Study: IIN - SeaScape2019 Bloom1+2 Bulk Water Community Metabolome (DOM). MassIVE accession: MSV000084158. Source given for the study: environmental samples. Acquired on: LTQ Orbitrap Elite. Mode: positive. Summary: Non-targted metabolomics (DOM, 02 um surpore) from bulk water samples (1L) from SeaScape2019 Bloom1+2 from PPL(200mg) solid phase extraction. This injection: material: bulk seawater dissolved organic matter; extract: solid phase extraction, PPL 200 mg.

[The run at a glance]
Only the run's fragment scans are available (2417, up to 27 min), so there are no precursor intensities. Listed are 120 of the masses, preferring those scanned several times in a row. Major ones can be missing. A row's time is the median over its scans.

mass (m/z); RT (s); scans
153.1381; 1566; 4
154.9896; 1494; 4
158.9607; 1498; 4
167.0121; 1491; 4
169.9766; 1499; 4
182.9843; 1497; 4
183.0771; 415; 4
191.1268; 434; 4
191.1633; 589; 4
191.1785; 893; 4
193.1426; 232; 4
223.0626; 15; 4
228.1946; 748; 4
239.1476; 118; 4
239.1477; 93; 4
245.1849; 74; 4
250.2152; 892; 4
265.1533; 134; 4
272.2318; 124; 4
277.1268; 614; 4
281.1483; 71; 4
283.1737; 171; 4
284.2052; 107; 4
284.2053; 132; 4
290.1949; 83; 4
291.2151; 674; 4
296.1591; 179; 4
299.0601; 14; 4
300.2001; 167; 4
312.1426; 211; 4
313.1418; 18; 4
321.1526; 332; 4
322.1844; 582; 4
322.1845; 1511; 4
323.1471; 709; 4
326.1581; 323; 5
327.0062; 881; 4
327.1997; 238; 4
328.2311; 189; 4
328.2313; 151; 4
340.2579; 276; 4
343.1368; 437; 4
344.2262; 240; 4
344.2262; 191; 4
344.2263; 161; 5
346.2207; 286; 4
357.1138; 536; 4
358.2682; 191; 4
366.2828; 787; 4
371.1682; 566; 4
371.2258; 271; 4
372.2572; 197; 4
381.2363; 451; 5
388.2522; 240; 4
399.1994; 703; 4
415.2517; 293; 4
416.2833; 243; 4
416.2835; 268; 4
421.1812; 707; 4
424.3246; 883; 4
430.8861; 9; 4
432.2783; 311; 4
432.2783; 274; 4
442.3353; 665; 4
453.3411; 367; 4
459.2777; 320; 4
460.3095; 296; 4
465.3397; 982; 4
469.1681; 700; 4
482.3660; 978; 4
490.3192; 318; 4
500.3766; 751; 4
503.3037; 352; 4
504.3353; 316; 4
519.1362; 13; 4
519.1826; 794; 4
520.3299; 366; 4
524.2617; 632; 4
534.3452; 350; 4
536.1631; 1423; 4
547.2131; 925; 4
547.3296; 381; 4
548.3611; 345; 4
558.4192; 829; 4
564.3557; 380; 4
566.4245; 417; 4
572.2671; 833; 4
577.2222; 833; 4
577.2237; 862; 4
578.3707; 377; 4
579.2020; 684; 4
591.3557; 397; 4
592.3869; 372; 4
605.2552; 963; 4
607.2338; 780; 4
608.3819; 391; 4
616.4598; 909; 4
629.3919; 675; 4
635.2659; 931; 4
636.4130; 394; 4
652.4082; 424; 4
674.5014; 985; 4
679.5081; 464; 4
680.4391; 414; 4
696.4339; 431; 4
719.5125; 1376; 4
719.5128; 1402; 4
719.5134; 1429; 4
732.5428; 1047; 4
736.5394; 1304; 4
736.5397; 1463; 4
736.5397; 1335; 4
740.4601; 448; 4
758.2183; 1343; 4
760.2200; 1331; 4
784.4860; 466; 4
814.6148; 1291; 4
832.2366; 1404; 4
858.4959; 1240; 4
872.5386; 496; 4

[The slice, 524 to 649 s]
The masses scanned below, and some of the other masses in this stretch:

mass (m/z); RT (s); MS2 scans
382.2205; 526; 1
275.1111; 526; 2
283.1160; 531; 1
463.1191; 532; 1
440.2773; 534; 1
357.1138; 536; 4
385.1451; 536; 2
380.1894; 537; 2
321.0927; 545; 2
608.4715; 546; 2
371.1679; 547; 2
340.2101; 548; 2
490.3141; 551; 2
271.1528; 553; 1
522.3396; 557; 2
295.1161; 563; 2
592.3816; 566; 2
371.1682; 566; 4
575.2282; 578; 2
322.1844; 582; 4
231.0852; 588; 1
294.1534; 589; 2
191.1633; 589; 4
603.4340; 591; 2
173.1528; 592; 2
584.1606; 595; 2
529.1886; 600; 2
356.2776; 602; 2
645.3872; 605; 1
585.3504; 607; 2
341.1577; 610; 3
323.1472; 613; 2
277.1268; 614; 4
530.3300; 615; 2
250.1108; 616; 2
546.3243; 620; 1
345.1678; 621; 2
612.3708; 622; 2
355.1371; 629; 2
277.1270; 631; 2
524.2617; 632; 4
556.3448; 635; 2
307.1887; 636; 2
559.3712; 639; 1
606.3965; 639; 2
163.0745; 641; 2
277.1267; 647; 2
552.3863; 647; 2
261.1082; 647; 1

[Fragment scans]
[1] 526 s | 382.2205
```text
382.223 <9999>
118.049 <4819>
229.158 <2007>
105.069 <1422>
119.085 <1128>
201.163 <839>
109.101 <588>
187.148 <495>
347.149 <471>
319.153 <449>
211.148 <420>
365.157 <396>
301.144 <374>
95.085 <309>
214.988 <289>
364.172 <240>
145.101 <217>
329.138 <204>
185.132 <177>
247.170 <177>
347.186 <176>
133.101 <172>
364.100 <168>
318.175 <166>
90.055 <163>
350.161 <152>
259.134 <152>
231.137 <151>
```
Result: Tentative composition C20H32NO6+. Confidence 0.71.
Annotated peaks: 382.223 C20H32NO6+ (precursor) | 319.153 C18H23O5+ | 229.158 C16H21O+ | 201.163 C15H21+ | 187.148 C14H19+ | 145.101 C11H13+ | 119.085 C9H11+ | 118.049 C4H8NO3+ | 109.101 C8H13+ | 105.069 C8H9+ | 95.085 C7H11+

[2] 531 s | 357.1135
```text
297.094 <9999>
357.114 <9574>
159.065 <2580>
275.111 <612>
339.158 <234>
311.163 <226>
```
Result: Ion C14H22NaO9+, likely [M+Na]+ of C14H22O9; structure open. Confidence 0.99.
Annotated peaks: 357.114 C14H22NaO9+ (precursor) | 297.094 C12H18NaO7+ | 275.111 C12H19O7+ | 159.065 C7H11O4+
Possible structures for C14H22O9 [M+Na]+ (probability): [2-acetyloxy-3-(2,3-diacetyloxypropoxy)propyl] acetate, CC(=O)OCC(COCC(COC(C)=O)OC(C)=O)OC(C)=O (0.43) | CC(=O)OCC(COC(C)=O)OCC(COC(C)=O)OC(C)=O (0.13) | CC(=O)OCC(COC(C)=O)OC(COC(C)=O)COC(C)=O (0.09) | not listed (0.35)

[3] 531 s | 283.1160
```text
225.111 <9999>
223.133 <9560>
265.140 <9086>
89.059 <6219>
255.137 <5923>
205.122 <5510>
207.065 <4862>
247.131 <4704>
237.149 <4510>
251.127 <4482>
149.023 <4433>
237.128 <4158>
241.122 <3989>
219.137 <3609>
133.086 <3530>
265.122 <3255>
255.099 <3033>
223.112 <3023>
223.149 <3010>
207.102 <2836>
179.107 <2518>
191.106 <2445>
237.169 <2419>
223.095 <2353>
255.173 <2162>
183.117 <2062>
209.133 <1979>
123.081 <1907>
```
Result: Tentative composition C14H19O6+.

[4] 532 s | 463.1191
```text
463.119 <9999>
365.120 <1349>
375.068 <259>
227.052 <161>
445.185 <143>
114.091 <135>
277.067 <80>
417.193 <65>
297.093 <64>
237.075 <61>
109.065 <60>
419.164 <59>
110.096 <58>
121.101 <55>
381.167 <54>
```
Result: Ion C20H24NaO11+, likely [M+Na]+ of C20H24O11; structure open. Confidence 0.93. Likely class: Carboxylic acids and derivatives.
Annotated peaks: 463.119 C20H24NaO11+ (precursor) | 375.068 C16H16NaO9+ | 365.120 C16H22NaO8+ | 297.093 C12H18NaO7+ | 277.067 C12H14NaO6+ | 237.075 C12H13O5+ | 227.052 C8H12NaO6+ | 121.101 C9H13+ | 109.065 C7H9O+
Possible structures for C20H24O11 [M+Na]+ (probability): O=C(O)C=CC(=O)OCCOCCOC(=O)c1ccccc1C(=O)OCCOCCO (in silico) (0.13) | not listed (0.87)

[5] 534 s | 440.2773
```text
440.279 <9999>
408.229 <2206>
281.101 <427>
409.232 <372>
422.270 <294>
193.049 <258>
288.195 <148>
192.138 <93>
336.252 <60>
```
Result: Tentative composition C27H38NO4+. Confidence 0.66.
Annotated peaks: 440.279 C27H38NO4+ (precursor) | 408.229 C26H32O4+• | 288.195 C18H26NO2+ | 193.049 C10H9O4+ | 192.138 C12H18NO+

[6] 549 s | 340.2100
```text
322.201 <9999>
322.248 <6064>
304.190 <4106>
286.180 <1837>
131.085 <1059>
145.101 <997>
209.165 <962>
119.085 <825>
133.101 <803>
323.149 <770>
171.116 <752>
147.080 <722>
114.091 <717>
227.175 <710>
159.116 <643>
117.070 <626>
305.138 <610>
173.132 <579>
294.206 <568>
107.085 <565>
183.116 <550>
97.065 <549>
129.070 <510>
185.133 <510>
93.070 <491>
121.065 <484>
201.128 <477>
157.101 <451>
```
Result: Ion C18H30NO5+, likely [M+H]+ of C18H29NO5; structure open. Confidence 0.79.
Annotated peaks: 322.201 C18H28NO4+ | 304.190 C18H26NO3+ | 294.206 C17H28NO3+ | 185.133 C14H17+ | 183.116 C14H15+ | 173.132 C13H17+ | 171.116 C13H15+ | 159.116 C12H15+ | 157.101 C12H13+ | 147.080 C10H11O+ | 145.101 C11H13+ | 133.101 C10H13+ | 131.085 C10H11+ | 129.070 C10H9+ | 121.065 C8H9O+ | 119.085 C9H11+ | 117.070 C9H9+ | 114.091 C6H12NO+ | 107.085 C8H11+ | 97.065 C6H9O+ | 93.070 C7H9+

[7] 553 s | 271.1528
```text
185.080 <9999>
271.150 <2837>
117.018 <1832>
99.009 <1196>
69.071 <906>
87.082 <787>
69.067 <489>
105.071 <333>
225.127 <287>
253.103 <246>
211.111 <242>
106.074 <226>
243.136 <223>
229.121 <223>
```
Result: By mass alone: 117.018 C4H5O4+. Ranked ion formulas (unconfirmed): C14H23O5+, score 0.22.

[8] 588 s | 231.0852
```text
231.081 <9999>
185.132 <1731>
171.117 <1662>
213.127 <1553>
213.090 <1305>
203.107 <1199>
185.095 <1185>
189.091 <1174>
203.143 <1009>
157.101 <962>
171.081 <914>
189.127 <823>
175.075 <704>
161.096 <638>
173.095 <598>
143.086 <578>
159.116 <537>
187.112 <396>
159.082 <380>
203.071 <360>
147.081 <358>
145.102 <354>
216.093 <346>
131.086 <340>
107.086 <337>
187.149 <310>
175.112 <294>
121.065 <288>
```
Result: By mass alone: 171.117 C13H15+, 159.116 C12H15+, 157.101 C12H13+.

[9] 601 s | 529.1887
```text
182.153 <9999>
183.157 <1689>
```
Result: Tentative composition C24H33O13+. A better scan would help confirm this. Much of the strong signal is not assigned to this ion.

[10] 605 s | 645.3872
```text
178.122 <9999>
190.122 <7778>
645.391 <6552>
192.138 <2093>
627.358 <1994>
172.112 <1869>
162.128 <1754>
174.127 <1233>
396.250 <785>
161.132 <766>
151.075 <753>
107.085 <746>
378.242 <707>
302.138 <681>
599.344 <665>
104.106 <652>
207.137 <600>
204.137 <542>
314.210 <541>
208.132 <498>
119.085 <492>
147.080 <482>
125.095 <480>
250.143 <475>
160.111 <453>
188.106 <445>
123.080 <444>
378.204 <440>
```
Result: By mass alone: 174.127 C12H16N+, 172.112 C12H14N+, 162.128 C11H16N+, 161.132 C12H17+, 151.075 C9H11O2+, 107.085 C8H11+, 104.106 C5H14NO+. Ranked ion formulas (unconfirmed): C39H53N2O6+, score 0.10.

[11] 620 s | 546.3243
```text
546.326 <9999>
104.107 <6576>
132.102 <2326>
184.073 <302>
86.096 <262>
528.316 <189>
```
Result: By mass alone: 132.102 C6H14NO2+, 104.107 C5H14NO+.

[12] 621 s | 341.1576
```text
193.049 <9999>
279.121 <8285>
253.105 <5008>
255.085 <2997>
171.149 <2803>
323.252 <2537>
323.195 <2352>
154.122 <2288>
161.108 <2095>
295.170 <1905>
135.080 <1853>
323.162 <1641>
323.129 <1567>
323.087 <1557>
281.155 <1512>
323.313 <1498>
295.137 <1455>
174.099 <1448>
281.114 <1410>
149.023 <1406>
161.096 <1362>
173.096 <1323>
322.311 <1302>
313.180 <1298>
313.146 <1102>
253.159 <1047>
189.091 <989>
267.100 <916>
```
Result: Ion C17H25O7+, likely [M+H]+ of C17H24O7; structure open.

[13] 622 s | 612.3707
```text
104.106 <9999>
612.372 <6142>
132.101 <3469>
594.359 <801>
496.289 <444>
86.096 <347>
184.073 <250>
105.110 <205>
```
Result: By mass alone: 132.101 C6H14NO2+, 104.106 C5H14NO+.

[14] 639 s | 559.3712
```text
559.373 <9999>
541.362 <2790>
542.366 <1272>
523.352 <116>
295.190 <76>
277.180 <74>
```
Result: Tentative composition C32H51N2O6+. Confidence 0.57.
Annotated peaks: 559.373 C32H51N2O6+ (precursor) | 541.362 C32H49N2O5+ | 523.352 C32H47N2O4+
Possible structures for C32H50N2O6 [M+H]+ (probability): CC1CC(C)CC(C)C(O)C(C#N)=CC=CCC(C2CCCC2C(=O)N2CCOCC2)OC(=O)CC(O)C(C)C1 (0.12) | CC1(C)CC(C(CC(=O)O)NC(=O)CON=C2C=C3CCC4C(CCC5(C)C4CCC5(C)O)C3(C)CC2)CCO1 (0.04) | not listed (0.84)

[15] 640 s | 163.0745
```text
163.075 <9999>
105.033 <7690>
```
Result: The ion is C10H11O2+. A better scan would help confirm this. Confidence 0.98.
Annotated peaks: 163.075 C10H11O2+ (precursor) | 105.033 C7H5O+

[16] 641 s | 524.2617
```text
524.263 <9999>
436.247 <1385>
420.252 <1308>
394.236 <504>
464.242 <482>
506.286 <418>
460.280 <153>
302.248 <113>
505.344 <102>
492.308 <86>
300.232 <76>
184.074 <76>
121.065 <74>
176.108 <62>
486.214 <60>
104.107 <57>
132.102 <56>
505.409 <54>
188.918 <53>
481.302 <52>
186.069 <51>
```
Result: Tentative composition C30H38NO7+. Confidence 0.69.
Annotated peaks: 524.263 C30H38NO7+ (precursor) | 464.242 C28H34NO5+ | 436.247 C27H34NO4+ | 420.252 C27H34NO3+ | 394.236 C25H32NO3+ | 132.102 C6H14NO2+ | 121.065 C8H9O+ | 104.107 C5H14NO+

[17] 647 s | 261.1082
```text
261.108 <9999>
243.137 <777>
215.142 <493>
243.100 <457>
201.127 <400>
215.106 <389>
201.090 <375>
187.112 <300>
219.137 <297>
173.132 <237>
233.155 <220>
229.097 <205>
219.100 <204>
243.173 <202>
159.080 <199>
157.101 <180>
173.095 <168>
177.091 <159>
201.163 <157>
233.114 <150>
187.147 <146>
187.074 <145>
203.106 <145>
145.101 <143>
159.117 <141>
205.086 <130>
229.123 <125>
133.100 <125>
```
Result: Ion C13H18NaO4+, likely [M+Na]+ of C13H18O4; structure open.

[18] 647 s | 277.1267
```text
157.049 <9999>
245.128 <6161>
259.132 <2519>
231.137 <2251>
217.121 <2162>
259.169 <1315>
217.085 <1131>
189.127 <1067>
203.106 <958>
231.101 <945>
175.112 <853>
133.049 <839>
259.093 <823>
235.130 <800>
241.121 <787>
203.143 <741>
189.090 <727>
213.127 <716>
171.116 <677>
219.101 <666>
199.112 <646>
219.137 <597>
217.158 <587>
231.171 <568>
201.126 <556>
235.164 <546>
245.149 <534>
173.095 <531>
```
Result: Likely Triethyl citrate, CCOC(=O)CC(O)(CC(=O)OCC)C(=O)OCC or a close isomer (C12H20O7, [M+H]+).

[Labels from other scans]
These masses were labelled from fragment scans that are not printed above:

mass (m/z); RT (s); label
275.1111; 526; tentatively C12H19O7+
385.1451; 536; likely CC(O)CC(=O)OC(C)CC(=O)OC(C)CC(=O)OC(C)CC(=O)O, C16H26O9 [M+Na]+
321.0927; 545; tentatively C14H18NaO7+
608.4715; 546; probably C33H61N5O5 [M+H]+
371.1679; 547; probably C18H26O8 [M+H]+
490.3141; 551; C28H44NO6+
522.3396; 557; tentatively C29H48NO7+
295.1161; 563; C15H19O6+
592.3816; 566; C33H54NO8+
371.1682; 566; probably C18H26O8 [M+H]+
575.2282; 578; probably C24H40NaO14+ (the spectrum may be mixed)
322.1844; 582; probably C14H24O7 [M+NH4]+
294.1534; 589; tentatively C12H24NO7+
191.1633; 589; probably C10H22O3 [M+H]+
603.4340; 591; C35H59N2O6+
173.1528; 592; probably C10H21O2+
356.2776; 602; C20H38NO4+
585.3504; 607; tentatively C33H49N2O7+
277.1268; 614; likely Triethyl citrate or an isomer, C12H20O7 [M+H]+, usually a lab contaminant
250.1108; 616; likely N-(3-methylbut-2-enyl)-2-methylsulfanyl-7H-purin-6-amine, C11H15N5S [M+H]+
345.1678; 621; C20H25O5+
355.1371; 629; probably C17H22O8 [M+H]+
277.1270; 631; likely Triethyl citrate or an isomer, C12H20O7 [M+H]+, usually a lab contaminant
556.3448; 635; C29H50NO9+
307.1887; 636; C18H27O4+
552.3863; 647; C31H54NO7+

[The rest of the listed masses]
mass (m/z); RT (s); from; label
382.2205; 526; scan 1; tentatively C20H32NO6+
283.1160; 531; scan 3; tentatively C14H19O6+
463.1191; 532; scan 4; probably C20H24O11 [M+Na]+
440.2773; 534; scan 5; tentatively C27H38NO4+
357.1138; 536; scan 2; probably C14H22O9 [M+Na]+
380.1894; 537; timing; probably [M+NH4]+ of the molecule that gives 385.1451 (C16H26O9)
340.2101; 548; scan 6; probably C18H29NO5 [M+H]+
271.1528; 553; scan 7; unknown
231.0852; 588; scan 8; unknown
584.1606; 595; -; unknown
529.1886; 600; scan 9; tentatively C24H33O13+ (the spectrum may be mixed)
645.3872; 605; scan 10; unknown
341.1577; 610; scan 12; probably C17H24O7 [M+H]+
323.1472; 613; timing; probably [M+H-H2O]+ of the molecule that gives 341.1577 (C17H24O7)
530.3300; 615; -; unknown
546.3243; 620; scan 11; unknown
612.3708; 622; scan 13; unknown
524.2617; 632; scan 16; tentatively C30H38NO7+
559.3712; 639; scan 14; tentatively C32H51N2O6+
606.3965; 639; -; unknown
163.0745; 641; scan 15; probably C10H11O2+
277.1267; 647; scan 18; likely Triethyl citrate or an isomer, C12H20O7 [M+H]+, usually a lab contaminant
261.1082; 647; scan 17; probably C13H18O4 [M+Na]+

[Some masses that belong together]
- At 536 s, 2 masses probably come from one molecule, likely CC(O)CC(=O)OC(C)CC(=O)OC(C)CC(=O)OC(C)CC(=O)O (C16H26O9): 385.1451 [M+Na]+ and 380.1894 [M+NH4]+.
- At 610 s, 2 masses probably come from one molecule, C17H24O7: 341.1577 [M+H]+ and 323.1472 [M+H-H2O]+.